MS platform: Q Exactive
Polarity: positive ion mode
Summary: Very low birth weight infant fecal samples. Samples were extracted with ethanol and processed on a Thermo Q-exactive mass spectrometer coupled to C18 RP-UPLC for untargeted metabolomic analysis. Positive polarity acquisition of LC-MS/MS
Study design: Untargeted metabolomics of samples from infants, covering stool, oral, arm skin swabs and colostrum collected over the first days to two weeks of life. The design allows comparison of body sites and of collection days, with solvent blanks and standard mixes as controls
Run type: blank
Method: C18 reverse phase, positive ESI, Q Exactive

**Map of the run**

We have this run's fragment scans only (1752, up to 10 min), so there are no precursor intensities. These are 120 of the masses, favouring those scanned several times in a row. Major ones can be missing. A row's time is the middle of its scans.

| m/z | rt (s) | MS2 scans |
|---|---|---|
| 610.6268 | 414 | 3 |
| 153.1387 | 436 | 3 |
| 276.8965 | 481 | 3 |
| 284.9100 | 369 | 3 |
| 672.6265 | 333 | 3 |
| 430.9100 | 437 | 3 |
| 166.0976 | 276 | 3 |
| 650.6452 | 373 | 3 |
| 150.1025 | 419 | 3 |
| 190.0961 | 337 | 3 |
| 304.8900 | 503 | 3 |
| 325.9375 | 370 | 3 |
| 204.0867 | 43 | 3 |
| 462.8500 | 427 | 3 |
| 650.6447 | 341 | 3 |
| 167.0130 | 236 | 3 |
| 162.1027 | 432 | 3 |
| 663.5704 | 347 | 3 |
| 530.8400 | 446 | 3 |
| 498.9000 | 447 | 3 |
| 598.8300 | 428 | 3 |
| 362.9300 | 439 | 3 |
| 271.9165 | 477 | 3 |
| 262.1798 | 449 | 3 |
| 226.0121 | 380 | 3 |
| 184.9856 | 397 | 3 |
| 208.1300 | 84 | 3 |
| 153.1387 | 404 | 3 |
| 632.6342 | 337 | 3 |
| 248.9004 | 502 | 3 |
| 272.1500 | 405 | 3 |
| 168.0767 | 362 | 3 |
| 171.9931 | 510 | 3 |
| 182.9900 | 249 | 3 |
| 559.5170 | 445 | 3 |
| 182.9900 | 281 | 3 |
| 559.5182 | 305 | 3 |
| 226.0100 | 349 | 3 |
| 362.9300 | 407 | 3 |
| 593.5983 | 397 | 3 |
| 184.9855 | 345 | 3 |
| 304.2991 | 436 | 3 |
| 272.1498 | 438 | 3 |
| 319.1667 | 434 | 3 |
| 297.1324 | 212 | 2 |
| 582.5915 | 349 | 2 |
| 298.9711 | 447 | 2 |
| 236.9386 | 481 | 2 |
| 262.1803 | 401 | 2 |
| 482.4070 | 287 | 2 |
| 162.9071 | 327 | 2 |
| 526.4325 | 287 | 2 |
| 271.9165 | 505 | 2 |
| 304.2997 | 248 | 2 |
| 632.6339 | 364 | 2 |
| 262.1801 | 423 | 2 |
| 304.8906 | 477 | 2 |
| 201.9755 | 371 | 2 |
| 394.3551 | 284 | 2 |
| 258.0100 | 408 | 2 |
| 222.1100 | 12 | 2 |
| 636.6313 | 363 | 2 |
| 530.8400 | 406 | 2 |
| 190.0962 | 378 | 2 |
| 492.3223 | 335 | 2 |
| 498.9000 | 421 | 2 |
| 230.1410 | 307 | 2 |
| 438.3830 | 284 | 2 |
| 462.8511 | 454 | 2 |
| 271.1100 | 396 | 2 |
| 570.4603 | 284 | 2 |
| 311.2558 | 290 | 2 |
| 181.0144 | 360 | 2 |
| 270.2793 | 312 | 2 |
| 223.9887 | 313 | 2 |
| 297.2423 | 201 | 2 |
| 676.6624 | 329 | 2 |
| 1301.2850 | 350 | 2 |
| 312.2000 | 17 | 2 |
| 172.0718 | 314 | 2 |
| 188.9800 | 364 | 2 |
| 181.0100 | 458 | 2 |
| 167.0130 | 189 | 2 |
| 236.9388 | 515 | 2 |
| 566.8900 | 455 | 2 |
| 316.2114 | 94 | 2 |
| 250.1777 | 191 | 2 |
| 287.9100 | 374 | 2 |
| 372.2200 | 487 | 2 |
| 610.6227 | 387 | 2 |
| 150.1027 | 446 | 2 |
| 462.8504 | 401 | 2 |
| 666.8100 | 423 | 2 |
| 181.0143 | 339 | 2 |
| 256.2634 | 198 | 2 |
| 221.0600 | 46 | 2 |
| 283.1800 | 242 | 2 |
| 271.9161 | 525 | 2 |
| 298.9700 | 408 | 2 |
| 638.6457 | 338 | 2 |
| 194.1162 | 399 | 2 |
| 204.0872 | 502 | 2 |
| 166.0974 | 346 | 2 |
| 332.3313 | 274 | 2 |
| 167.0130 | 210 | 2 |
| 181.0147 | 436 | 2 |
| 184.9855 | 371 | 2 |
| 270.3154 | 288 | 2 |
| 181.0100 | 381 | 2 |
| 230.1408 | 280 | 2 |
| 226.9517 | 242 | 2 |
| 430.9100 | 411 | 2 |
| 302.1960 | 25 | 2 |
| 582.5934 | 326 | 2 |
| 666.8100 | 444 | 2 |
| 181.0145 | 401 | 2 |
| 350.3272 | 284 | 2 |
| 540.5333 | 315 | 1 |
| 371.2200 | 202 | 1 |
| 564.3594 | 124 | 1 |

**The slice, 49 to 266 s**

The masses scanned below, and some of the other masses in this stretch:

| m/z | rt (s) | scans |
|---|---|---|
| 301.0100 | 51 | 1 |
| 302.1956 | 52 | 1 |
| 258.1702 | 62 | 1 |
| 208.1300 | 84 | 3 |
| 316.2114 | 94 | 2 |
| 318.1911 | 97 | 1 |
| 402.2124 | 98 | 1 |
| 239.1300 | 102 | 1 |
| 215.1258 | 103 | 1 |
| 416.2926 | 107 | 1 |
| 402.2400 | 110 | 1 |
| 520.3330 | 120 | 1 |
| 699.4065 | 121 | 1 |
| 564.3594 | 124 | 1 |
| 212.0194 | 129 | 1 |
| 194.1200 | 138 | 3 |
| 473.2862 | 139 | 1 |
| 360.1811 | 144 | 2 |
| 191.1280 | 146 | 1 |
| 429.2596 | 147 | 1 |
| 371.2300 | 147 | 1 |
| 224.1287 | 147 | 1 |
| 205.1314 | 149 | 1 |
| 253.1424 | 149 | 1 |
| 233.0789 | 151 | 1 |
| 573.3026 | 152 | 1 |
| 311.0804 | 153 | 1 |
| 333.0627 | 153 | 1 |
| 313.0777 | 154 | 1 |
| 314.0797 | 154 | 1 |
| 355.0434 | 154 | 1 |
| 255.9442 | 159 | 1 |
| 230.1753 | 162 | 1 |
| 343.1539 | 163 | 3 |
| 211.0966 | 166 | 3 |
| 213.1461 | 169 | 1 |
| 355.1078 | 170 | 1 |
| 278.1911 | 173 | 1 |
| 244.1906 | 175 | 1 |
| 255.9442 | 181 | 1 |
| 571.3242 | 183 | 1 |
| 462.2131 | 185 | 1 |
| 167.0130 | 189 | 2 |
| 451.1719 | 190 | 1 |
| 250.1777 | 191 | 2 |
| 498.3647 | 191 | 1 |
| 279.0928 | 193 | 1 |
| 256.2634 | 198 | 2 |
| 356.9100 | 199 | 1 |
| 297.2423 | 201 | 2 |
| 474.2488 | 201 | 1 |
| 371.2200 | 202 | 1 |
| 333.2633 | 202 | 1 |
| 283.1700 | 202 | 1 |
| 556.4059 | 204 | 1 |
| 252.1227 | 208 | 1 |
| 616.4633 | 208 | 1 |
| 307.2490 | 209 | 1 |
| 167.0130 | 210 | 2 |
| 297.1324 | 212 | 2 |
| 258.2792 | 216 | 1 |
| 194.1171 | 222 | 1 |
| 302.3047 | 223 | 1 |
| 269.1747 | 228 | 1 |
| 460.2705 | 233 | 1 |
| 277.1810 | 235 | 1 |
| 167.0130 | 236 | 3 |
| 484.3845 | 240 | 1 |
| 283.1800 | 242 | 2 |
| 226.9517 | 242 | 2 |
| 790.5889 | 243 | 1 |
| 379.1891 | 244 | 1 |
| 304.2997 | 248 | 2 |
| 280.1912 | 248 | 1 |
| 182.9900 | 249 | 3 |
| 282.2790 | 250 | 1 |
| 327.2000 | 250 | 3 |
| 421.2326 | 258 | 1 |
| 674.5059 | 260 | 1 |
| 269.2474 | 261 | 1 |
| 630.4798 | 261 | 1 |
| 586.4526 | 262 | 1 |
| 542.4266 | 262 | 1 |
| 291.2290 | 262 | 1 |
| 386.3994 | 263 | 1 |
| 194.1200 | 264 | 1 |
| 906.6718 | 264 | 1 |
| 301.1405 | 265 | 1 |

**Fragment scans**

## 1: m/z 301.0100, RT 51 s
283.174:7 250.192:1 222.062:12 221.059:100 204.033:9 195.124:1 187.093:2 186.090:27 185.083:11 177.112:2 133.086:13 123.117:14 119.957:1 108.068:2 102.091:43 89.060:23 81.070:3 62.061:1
Fragments with one fitting formula: 89.060 C4H9O2+. Possible markers: 89.060 (polyethylene glycol unit).

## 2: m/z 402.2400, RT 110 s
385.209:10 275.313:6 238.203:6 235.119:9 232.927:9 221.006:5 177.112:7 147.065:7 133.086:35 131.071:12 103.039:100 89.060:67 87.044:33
Fragments with one fitting formula: 131.071 C6H11O3+, 103.039 C4H7O3+, 89.060 C4H9O2+, 87.044 C4H7O2+. Possible markers: 89.060 (polyethylene glycol unit).

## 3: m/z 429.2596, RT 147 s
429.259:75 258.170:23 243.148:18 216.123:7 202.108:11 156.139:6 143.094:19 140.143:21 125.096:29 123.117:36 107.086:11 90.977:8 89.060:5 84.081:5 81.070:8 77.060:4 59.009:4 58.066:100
C21H37N2O7+; most likely C21H36N2O7 as [M+H]+. No structure assigned. Estimated probability 0.82.
Peak formulas, by exact mass:
58.066 = C3H8N+
77.060 = C3H9O2+
81.070 = C6H9+
84.081 = C5H10N+
89.060 = C4H9O2+
107.086 = C8H11+
123.117 = C9H15+
125.096 = C8H13O+
140.143 = C9H18N+
202.108 = C9H16NO4+
216.123 = C10H18NO4+
258.170 = C13H24NO4+
429.259 = precursor

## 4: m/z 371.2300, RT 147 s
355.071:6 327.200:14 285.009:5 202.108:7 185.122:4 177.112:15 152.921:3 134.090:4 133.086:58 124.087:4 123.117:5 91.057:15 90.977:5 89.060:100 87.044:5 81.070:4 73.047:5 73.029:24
Tentatively Octaethylene glycol, OCCOCCOCCOCCOCCOCCOCCOCCO (C16H34O9, [M+H]+). Estimated probability 0.63.
Candidates for C16H34O9 [M+H]+, with the chance of each:
Octaethylene glycol, OCCOCCOCCOCCOCCOCCOCCOCCO, p=63%
not listed, p=37%
Peak formulas, by exact mass:
73.029 = C3H5O2+
87.044 = C4H7O2+
89.060 = C4H9O2+
123.117 = C9H15+
133.086 = C6H13O3+
177.112 = C8H17O4+
327.200 = C14H31O8+ (loss of C2H4O)

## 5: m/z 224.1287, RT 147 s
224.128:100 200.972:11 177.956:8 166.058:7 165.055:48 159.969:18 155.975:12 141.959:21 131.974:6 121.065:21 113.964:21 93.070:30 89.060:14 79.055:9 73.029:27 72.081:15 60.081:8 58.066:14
Ion formula probably C12H18NO3+. Estimated probability 0.85.
Peak formulas, by exact mass:
58.066 = C3H8N+
60.081 = C3H10N+
72.081 = C4H10N+
73.029 = C3H5O2+
79.055 = C6H7+
93.070 = C7H9+
121.065 = C8H9O+
165.055 = C9H9O3+ (loss of C3H9N)
224.128 = precursor

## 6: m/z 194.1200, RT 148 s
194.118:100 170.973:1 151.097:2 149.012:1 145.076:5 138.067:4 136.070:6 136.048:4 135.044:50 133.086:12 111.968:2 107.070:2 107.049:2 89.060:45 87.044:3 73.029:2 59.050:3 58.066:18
C11H16NO2+; most likely C11H15NO2 as [M+H]+. No structure assigned. Estimated probability 0.80.
Candidates for C11H15NO2 [M+H]+, with the chance of each:
Butyl 4-aminobenzoate, CCCCOC(=O)c1ccc(N)cc1, p=20%
pentyl pyridine-4-carboxylate, CCCCCOC(=O)c1ccncc1, p=4%
not listed, p=76%
Peak formulas, by exact mass:
58.066 = C3H8N+
59.050 = C3H7O+
87.044 = C4H7O2+
107.049 = C7H7O+ (loss of C4H9NO)
135.044 = C8H7O2+ (loss of C3H9N)
194.118 = precursor

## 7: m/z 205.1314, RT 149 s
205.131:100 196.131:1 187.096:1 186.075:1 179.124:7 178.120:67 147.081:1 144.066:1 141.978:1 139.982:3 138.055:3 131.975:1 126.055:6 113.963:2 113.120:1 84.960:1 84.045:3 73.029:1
Ion formula probably C10H18N2NaO+. Estimated probability 0.51.
Peak formulas, by exact mass:
178.120 = C9H17NNaO+ (loss of HCN)
205.131 = precursor

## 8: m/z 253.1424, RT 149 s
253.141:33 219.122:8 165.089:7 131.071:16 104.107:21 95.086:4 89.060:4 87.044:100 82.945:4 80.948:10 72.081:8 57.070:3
Ion formula probably C14H21O4+. A better scan would help confirm this. Estimated probability 0.74.
Peak formulas, by exact mass:
87.044 = C4H7O2+
131.071 = C6H11O3+
253.141 = precursor

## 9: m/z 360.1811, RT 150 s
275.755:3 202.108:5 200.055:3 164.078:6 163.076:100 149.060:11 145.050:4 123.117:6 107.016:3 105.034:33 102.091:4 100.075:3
Tentatively Di(propylene glycol) dibenzoate, CC(COCC(C)OC(=O)c1ccccc1)OC(=O)c1ccccc1 (C20H22O5, [M+NH4]+). Estimated probability 0.61. Likely class: Benzene and substituted derivatives.
Candidates for C20H22O5 [M+NH4]+, with the chance of each:
Di(propylene glycol) dibenzoate, CC(COCC(C)OC(=O)c1ccccc1)OC(=O)c1ccccc1, p=61%
2-(2-benzoyloxypropoxy)propyl benzoate, CC(COC(=O)c1ccccc1)OCC(C)OC(=O)c1ccccc1, p=14%
2-(1-benzoyloxypropan-2-yloxy)propyl benzoate, CC(COC(=O)c1ccccc1)OC(C)COC(=O)c1ccccc1, p=6%
3-(3-benzoyloxypropoxy)propyl benzoate, O=C(OCCCOCCCOC(=O)c1ccccc1)c1ccccc1, p=4%
not listed, p=15%
Peak formulas, by exact mass:
105.034 = C7H5O+
123.117 = C9H15+
149.060 = C9H9O2+
163.076 = C10H11O2+
202.108 = C9H16NO4+

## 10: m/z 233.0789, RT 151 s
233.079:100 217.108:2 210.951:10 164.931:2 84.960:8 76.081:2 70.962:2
Reads as inorganic or metal-containing ion. A better scan would help confirm this. Estimated probability 0.78.

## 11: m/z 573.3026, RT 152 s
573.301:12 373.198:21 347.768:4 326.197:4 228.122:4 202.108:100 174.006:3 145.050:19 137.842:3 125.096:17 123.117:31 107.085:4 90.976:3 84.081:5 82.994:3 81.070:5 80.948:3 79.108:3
Candidate ion formulas, none certain: C27H45N2O11+ 0.70. Assuming C27H45N2O11+: assigned product ions: 373.198 C17H29N2O7+, 202.108 C9H16NO4+, 145.050 C6H9O4+, 125.096 C8H13O+, 123.117 C9H15+, 107.085 C8H11+, 84.081 C5H10N+, 81.070 C6H9+.

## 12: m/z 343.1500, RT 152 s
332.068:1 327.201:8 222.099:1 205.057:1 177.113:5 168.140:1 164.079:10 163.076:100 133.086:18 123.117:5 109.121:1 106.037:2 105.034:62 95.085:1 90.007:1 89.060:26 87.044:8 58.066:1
Fragments with one fitting formula: 89.060 C4H9O2+, 87.044 C4H7O2+. Possible markers: 89.060 (polyethylene glycol unit). Candidate ion formulas, none certain: C15H23N2O7+ 0.25.

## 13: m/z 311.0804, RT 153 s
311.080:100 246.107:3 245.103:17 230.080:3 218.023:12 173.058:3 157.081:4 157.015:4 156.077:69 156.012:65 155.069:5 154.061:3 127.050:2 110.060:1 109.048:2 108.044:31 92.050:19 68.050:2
[M+H]+, C12H14N4O4S, COc1cc(NS(=O)(=O)c2ccc(N)cc2)nc(OC)n1, Sulfadimethoxine [level 2] The isomer Sulfadoxine (COc1ncnc(NS(=O)(=O)c2ccc(N)cc2)c1OC) fits about as well.
Peak formulas, by exact mass:
92.050 = C6H6N+
108.044 = C6H6NO+
110.060 = C6H8NO+
127.050 = C5H7N2O2+
154.061 = C6H8N3O2+
156.012 = C6H6NO2S+
156.077 = C6H10N3O2+
218.023 = C6H8N3O4S+ (loss of C6H7N)
245.103 = C12H13N4O2+ (loss of H2O2S)
311.080 = precursor

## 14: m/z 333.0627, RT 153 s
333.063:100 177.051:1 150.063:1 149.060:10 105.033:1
Comes out with scan 13, and the two masses fit one molecule, C12H14N4O4S, as [M+H]+ there and [M+Na]+ here. Tentatively Sulfadimethoxine, COc1cc(NS(=O)(=O)c2ccc(N)cc2)nc(OC)n1 (C12H14N4O4S, [M+Na]+). Another ion of the same compound would help confirm this. Estimated probability 0.56.
Peak formulas, by exact mass:
105.033 = C7H5O+
149.060 = C9H9O2+
333.063 = precursor

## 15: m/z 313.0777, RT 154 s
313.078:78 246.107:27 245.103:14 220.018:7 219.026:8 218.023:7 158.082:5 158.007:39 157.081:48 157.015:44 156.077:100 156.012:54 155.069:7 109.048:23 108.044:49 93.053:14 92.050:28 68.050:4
Tentatively Sulfadimethoxine, COc1cc(NS(=O)(=O)c2ccc(N)cc2)nc(OC)n1 (C12H14N4O4S, [M+H]+). The selected precursor is its M+2 isotope peak. Estimated probability 0.60.

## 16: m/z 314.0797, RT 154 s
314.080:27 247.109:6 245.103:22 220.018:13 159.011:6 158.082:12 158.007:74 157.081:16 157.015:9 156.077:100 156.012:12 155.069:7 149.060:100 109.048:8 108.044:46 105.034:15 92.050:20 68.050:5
Fragments with one fitting formula: 158.082 C7H12NO3+, 92.050 C6H6N+, 68.050 C4H6N+.

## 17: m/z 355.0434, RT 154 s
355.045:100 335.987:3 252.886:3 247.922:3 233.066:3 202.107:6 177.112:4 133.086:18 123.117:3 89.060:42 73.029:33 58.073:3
Comes out with scan 13, and together they fit one molecule, C12H14N4O4S, as [M+H]+ there and [M+2Na-H]+ here. From this scan alone: Fragments with one fitting formula: 123.117 C9H15+, 89.060 C4H9O2+, 73.029 C3H5O2+. Possible markers: 89.060 (polyethylene glycol unit).

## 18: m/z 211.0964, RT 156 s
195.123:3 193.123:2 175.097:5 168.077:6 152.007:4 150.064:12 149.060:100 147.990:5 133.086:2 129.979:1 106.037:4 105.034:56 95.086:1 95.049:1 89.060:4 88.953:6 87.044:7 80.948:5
Tentatively 2-(2-Hydroxyethoxy)ethyl benzoate, O=C(OCCOCCO)c1ccccc1 or a related isomer (C11H14O4, [M+H]+). Estimated probability 0.52.
Candidates for C11H14O4 [M+H]+, with the chance of each:
2-(2-Hydroxyethoxy)ethyl benzoate, O=C(OCCOCCO)c1ccccc1, p=43%
not listed, p=57%
Peak formulas, by exact mass:
87.044 = C4H7O2+
89.060 = C4H9O2+
105.034 = C7H5O+
149.060 = C9H9O2+ (loss of C2H6O2)

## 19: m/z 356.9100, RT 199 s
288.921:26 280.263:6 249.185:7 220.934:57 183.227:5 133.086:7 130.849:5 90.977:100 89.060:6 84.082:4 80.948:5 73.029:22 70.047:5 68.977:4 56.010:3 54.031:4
Fragments with one fitting formula: 89.060 C4H9O2+, 73.029 C3H5O2+.

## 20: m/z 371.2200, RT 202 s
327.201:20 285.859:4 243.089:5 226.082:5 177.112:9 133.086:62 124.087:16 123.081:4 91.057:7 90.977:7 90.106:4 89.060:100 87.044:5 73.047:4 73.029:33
Tentatively 9,10,11-trihydroxyoctadecanoic acid, CCCCCCCC(O)C(O)C(O)CCCCCCCC(=O)O or a related isomer (C18H36O5, [M+K]+). Another ion of the same compound would help confirm this. Estimated probability 0.63.
Peak formulas, by exact mass:
73.029 = C3H5O2+
87.044 = C4H7O2+
123.081 = C8H11O+

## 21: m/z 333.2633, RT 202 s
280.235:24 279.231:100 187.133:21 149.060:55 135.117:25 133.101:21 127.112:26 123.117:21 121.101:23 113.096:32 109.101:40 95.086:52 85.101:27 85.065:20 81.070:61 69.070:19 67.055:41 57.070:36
Appears at about the same time as scan 20, and the two masses fit one molecule, C18H36O5, as [M+K]+ there and [M+H]+ here. Tentatively 9,10,11-trihydroxyoctadecanoic acid, CCCCCCCC(O)C(O)C(O)CCCCCCCC(=O)O or a related isomer (C18H36O5, [M+H]+). Estimated probability 0.66.
Candidates for C18H36O5 [M+H]+, with the chance of each:
9,10,11-trihydroxyoctadecanoic acid, CCCCCCCC(O)C(O)C(O)CCCCCCCC(=O)O, p=12%
Isophloionolic acid, O=C(O)CCCCCCCC(O)C(O)CCCCCCCCO, p=5%
9,10,12-trihydroxyoctadecanoic acid, CCCCCCC(O)CC(O)C(O)CCCCCCCC(=O)O, p=3%
not listed, p=80%
Peak formulas, by exact mass:
57.070 = C4H9+
67.055 = C5H7+
69.070 = C5H9+
81.070 = C6H9+
85.065 = C5H9O+
85.101 = C6H13+
95.086 = C7H11+
109.101 = C8H13+
113.096 = C7H13O+
121.101 = C9H13+
123.117 = C9H15+
127.112 = C8H15O+
133.101 = C10H13+
135.117 = C10H15+
187.133 = C10H19O3+
279.231 = C18H31O2+ (loss of 3 H2O)

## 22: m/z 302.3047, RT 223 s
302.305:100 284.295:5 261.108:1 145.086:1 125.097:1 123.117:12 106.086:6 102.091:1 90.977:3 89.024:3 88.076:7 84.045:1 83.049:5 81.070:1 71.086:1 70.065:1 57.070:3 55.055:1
Ion formula probably C18H40NO2+. A better scan would help confirm this. Estimated probability 0.75.
Candidates, with the chance of each:
stearic acid, CCCCCCCCCCCCCCCCCC(=O)O as [M+NH4]+, p=13%
2,2'-(Tetradecylimino)diethanol, CCCCCCCCCCCCCCN(CCO)CCO as [M+H]+, p=12%
not listed, p=75%
Peak formulas, by exact mass:
55.055 = C4H7+
57.070 = C4H9+
70.065 = C4H8N+
71.086 = C5H11+
81.070 = C6H9+
83.049 = C5H7O+
88.076 = C4H10NO+
102.091 = C5H12NO+
106.086 = C4H12NO2+
123.117 = C9H15+
125.097 = C8H13O+
284.295 = C18H38NO+ (loss of H2O)
302.305 = precursor

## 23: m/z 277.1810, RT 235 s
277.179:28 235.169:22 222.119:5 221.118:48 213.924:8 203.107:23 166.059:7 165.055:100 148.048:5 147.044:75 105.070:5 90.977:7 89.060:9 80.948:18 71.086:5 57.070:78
[M+H]+ of C17H24O3, probably 3,5-Di-tert-butyl-4-hydroxycinnamic acid, (E)-, CC(C)(C)c1cc(C=CC(=O)O)cc(C(C)(C)C)c1O. Estimated probability 0.70.
Candidates for C17H24O3 [M+H]+, with the chance of each:
3,5-Di-tert-butyl-4-hydroxycinnamic acid, (E)-, CC(C)(C)c1cc(C=CC(=O)O)cc(C(C)(C)C)c1O, p=70%
6,8-ditert-butyl-2-hydroxy-2,3-dihydrochromen-4-one, CC(C)(C)c1cc2c(c(C(C)(C)C)c1)OC(O)CC2=O, p=4%
not listed, p=26%
Peak formulas, by exact mass:
57.070 = C4H9+
71.086 = C5H11+
105.070 = C8H9+
147.044 = C9H7O2+ coumaroyl acylium
165.055 = C9H9O3+
203.107 = C13H15O2+ (loss of C4H10O)
221.118 = C13H17O3+ (loss of C4H8)
235.169 = C15H23O2+ (loss of C2H2O)
277.179 = precursor

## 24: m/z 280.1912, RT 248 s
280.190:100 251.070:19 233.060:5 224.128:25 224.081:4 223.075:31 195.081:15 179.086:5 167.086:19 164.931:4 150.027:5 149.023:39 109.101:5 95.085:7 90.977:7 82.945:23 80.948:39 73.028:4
Ion formula probably C16H26NO3+.

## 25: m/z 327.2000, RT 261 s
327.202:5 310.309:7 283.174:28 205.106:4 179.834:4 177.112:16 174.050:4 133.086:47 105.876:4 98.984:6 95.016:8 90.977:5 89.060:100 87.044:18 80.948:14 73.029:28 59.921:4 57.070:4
Tentatively heptaethylene glycol, OCCOCCOCCOCCOCCOCCOCCO (C14H30O8, [M+H]+). Estimated probability 0.57.
Candidates for C14H30O8 [M+H]+, with the chance of each:
heptaethylene glycol, OCCOCCOCCOCCOCCOCCOCCO, p=57%
not listed, p=43%
Peak formulas, by exact mass:
73.029 = C3H5O2+
87.044 = C4H7O2+
89.060 = C4H9O2+
133.086 = C6H13O3+
177.112 = C8H17O4+
283.174 = C12H27O7+ (loss of C2H4O)
327.202 = precursor

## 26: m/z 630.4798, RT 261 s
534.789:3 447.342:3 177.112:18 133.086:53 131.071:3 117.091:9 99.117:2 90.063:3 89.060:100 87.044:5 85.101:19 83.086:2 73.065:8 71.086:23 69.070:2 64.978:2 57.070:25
Tentatively CCCCCCCCCCCOCCOCCOCCOCCOCCOCCOCCOCCOCCOCCO or a related isomer (C31H64O11, [M+NH4]+). Estimated probability 0.61.
Peak formulas, by exact mass:
57.070 = C4H9+
71.086 = C5H11+
73.065 = C4H9O+
85.101 = C6H13+
87.044 = C4H7O2+
89.060 = C4H9O2+
117.091 = C6H13O2+
133.086 = C6H13O3+
177.112 = C8H17O4+

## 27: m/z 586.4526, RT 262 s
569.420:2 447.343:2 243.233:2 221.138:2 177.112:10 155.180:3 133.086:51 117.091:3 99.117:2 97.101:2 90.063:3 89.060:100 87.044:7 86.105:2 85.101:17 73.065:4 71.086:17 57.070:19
Tentatively CCCCCCCCCCCOCCOCCOCCOCCOCCOCCOCCOCCOCCO or a related isomer (C29H60O10, [M+NH4]+). Estimated probability 0.61.
Peak formulas, by exact mass:
57.070 = C4H9+
71.086 = C5H11+
85.101 = C6H13+
87.044 = C4H7O2+
89.060 = C4H9O2+
133.086 = C6H13O3+
177.112 = C8H17O4+

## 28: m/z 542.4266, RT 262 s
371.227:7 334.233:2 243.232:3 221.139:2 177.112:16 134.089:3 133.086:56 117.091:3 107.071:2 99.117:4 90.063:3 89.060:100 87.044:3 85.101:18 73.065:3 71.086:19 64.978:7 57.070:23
Tentatively CCCCCCCCCCCOCCOCCOCCOCCOCCOCCOCCOCCO or a related isomer (C27H56O9, [M+NH4]+). Estimated probability 0.60.
Peak formulas, by exact mass:
57.070 = C4H9+
71.086 = C5H11+
85.101 = C6H13+
89.060 = C4H9O2+
133.086 = C6H13O3+
177.112 = C8H17O4+
371.227 = C16H35O9+

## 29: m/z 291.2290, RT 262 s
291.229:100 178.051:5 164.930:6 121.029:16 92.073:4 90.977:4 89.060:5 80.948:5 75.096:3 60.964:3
Composition C17H32NaO2+; not identified further. Another ion of the same compound would help confirm this.

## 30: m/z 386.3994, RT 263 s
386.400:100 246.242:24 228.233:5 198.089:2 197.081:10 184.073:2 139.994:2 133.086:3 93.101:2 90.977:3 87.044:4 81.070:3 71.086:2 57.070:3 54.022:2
Ion formula probably C24H52NO2+. Estimated probability 0.81.
Peak formulas, by exact mass:
57.070 = C4H9+
71.086 = C5H11+
81.070 = C6H9+
87.044 = C4H7O2+
228.233 = C14H30NO+
246.242 = C14H32NO2+
386.400 = precursor

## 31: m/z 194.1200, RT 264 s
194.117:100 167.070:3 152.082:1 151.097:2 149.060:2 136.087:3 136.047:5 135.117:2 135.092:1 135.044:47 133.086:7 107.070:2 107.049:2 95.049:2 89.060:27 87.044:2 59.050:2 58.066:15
C11H16NO2+; most likely C11H15NO2 as [M+H]+. No structure assigned. Estimated probability 0.81.
Candidates for C11H15NO2 [M+H]+, with the chance of each:
Butyl 4-aminobenzoate, CCCCOC(=O)c1ccc(N)cc1, p=20%
pentyl pyridine-4-carboxylate, CCCCCOC(=O)c1ccncc1, p=4%
not listed, p=76%
Peak formulas, by exact mass:
58.066 = C3H8N+
87.044 = C4H7O2+
95.049 = C6H7O+ (loss of C5H9NO)
135.044 = C8H7O2+ (loss of C3H9N)
135.117 = C10H15+ (loss of CHNO2)
149.060 = C9H9O2+ (loss of C2H7N)
194.117 = precursor

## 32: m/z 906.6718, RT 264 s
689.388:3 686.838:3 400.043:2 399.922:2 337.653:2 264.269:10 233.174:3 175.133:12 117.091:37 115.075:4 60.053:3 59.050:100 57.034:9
[M+NH4]+ of C45H92O16, probably CC(O)COC(C)COC(C)COC(C)COC(C)COC(C)COC(C)COC(C)COC(C)COC(C)COC(C)COC(C)COC(C)COC(C)COC(C)CO. Estimated probability 0.77.
Candidates for C45H92O16 [M+NH4]+, with the chance of each:
CC(O)COC(C)COC(C)COC(C)COC(C)COC(C)COC(C)COC(C)COC(C)COC(C)COC(C)COC(C)COC(C)COC(C)COC(C)CO, p=77%
not listed, p=23%
Peak formulas, by exact mass:
57.034 = C3H5O+
59.050 = C3H7O+
117.091 = C6H13O2+
175.133 = C9H19O3+
264.269 = C18H34N+

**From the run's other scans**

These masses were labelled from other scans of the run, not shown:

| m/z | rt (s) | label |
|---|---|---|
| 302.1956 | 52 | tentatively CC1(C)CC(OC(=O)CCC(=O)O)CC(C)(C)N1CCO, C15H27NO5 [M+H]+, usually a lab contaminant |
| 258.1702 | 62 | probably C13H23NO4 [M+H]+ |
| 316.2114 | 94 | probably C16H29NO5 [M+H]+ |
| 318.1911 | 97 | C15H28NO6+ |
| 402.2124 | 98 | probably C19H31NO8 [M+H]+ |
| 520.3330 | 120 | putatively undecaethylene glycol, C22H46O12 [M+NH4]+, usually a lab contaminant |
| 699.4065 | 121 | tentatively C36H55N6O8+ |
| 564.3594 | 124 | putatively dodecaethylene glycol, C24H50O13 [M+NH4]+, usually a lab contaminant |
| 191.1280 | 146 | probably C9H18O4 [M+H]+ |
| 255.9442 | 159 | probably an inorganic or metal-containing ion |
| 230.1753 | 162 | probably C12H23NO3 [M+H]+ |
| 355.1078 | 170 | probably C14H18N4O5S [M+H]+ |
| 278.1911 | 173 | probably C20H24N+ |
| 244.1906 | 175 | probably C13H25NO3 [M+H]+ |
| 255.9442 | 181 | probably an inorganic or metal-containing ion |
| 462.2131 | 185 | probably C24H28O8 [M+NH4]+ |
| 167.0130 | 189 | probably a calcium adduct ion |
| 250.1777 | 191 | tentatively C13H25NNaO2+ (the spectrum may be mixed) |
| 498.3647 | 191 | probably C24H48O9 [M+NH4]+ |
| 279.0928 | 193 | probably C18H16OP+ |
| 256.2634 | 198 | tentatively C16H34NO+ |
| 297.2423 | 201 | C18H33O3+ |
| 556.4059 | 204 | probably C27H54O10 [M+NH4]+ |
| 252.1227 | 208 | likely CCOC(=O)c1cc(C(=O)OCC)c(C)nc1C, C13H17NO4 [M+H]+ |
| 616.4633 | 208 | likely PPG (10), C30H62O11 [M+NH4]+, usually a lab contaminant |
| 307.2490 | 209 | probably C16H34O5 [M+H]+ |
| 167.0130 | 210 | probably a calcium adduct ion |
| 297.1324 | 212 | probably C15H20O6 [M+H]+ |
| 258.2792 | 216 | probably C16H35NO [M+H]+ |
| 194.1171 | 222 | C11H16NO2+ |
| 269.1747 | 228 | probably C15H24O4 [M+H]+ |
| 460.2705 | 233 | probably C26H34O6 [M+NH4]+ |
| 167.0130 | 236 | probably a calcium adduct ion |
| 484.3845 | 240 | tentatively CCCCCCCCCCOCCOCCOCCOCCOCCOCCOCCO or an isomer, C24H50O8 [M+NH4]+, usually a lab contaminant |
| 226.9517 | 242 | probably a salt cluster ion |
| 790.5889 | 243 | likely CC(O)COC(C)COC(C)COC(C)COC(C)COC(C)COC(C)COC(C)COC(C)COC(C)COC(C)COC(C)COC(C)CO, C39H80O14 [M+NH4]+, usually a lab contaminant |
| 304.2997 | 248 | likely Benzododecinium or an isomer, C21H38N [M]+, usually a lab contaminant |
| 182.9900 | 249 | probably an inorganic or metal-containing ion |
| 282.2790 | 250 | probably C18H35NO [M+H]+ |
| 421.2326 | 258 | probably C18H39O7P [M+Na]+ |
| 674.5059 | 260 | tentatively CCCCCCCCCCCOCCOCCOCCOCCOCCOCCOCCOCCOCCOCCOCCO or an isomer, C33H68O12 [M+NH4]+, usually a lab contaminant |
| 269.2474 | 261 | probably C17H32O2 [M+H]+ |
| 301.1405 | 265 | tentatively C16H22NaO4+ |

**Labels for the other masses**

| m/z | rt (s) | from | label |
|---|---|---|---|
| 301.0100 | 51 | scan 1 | unassigned |
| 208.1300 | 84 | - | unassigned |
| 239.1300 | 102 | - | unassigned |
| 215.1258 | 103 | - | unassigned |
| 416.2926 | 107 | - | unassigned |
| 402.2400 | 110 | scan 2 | unassigned |
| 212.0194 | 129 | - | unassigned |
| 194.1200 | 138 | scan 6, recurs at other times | probably C11H15NO2 [M+H]+ (perhaps background, or a peak's tail) |
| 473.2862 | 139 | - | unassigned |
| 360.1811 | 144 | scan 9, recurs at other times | tentatively Di(propylene glycol) dibenzoate, C20H22O5 [M+NH4]+, usually a lab contaminant (perhaps background, or a peak's tail) |
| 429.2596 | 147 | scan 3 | probably C21H36N2O7 [M+H]+ |
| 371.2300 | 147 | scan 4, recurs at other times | tentatively Octaethylene glycol, C16H34O9 [M+H]+, usually a lab contaminant (perhaps background, or a peak's tail) |
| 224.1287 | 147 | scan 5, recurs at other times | tentatively C12H18NO3+ (perhaps background, or a peak's tail) |
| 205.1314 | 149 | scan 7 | tentatively C10H18N2NaO+ |
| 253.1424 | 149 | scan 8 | tentatively C14H21O4+ |
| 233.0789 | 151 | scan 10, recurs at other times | probably an inorganic or metal-containing ion (perhaps background, or a peak's tail) |
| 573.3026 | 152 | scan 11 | unassigned |
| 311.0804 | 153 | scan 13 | putatively Sulfadimethoxine or an isomer, C12H14N4O4S [M+H]+, often an added standard |
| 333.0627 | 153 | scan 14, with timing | probably [M+Na]+ of the molecule that gives 311.0804 (putatively Sulfadimethoxine or an isomer), often an added standard |
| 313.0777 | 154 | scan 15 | perhaps an isotope peak of C12H15N4O4S+ |
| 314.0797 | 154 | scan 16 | unassigned |
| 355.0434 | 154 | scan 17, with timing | probably [M+2Na-H]+ of the molecule that gives 311.0804 (putatively Sulfadimethoxine or an isomer), often an added standard |
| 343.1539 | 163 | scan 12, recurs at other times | unassigned (perhaps background, or a peak's tail) |
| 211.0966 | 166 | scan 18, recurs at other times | tentatively 2-(2-Hydroxyethoxy)ethyl benzoate or an isomer, C11H14O4 [M+H]+, usually a lab contaminant (perhaps background, or a peak's tail) |
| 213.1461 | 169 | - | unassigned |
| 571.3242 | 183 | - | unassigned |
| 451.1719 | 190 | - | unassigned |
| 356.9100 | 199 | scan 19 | unassigned |
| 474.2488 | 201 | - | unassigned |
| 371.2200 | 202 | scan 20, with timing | probably [M+K]+ of the molecule that gives 333.2633 (tentatively 9,10,11-trihydroxyoctadecanoic acid or an isomer) |
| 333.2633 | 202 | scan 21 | tentatively 9,10,11-trihydroxyoctadecanoic acid or an isomer, C18H36O5 [M+H]+ |
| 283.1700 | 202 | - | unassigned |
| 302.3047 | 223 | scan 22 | tentatively C18H40NO2+ |
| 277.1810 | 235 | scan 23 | likely 3,5-Di-tert-butyl-4-hydroxycinnamic acid, (E)-, C17H24O3 [M+H]+, usually a lab contaminant |
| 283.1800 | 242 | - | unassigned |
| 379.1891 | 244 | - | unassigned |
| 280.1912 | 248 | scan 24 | tentatively C16H26NO3+ |
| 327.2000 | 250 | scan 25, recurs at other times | tentatively heptaethylene glycol, C14H30O8 [M+H]+, usually a lab contaminant (perhaps background, or a peak's tail) |
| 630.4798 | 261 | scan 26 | tentatively CCCCCCCCCCCOCCOCCOCCOCCOCCOCCOCCOCCOCCOCCO or an isomer, C31H64O11 [M+NH4]+, usually a lab contaminant |
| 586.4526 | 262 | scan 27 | tentatively CCCCCCCCCCCOCCOCCOCCOCCOCCOCCOCCOCCOCCO or an isomer, C29H60O10 [M+NH4]+, usually a lab contaminant |
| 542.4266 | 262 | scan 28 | tentatively CCCCCCCCCCCOCCOCCOCCOCCOCCOCCOCCOCCO or an isomer, C27H56O9 [M+NH4]+, usually a lab contaminant |
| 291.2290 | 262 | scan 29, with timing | probably [M+Na]+ of the molecule that gives 269.2474 (C17H32O2) |
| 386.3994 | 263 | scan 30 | tentatively C24H52NO2+ |
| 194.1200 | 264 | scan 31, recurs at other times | probably C11H15NO2 [M+H]+ (perhaps background, or a peak's tail) |
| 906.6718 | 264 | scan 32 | likely CC(O)COC(C)COC(C)COC(C)COC(C)COC(C)COC(C)COC(C)COC(C)COC(C)COC(C)COC(C)COC(C)COC(C)COC(C)CO, C45H92O16 [M+NH4]+, usually a lab contaminant |

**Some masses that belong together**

- At 153 s, 3 masses probably come from one molecule, putatively Sulfadimethoxine or an isomer (C12H14N4O4S), often an added standard: 311.0804 [M+H]+, 333.0627 [M+Na]+ and 355.0434 [M+2Na-H]+.
- At 202 s, 2 masses probably come from one molecule, tentatively 9,10,11-trihydroxyoctadecanoic acid or an isomer (C18H36O5): 333.2633 [M+H]+ and 371.2200 [M+K]+.
- At 261 s, 2 masses probably come from one molecule, C17H32O2: 269.2474 [M+H]+ and 291.2290 [M+Na]+.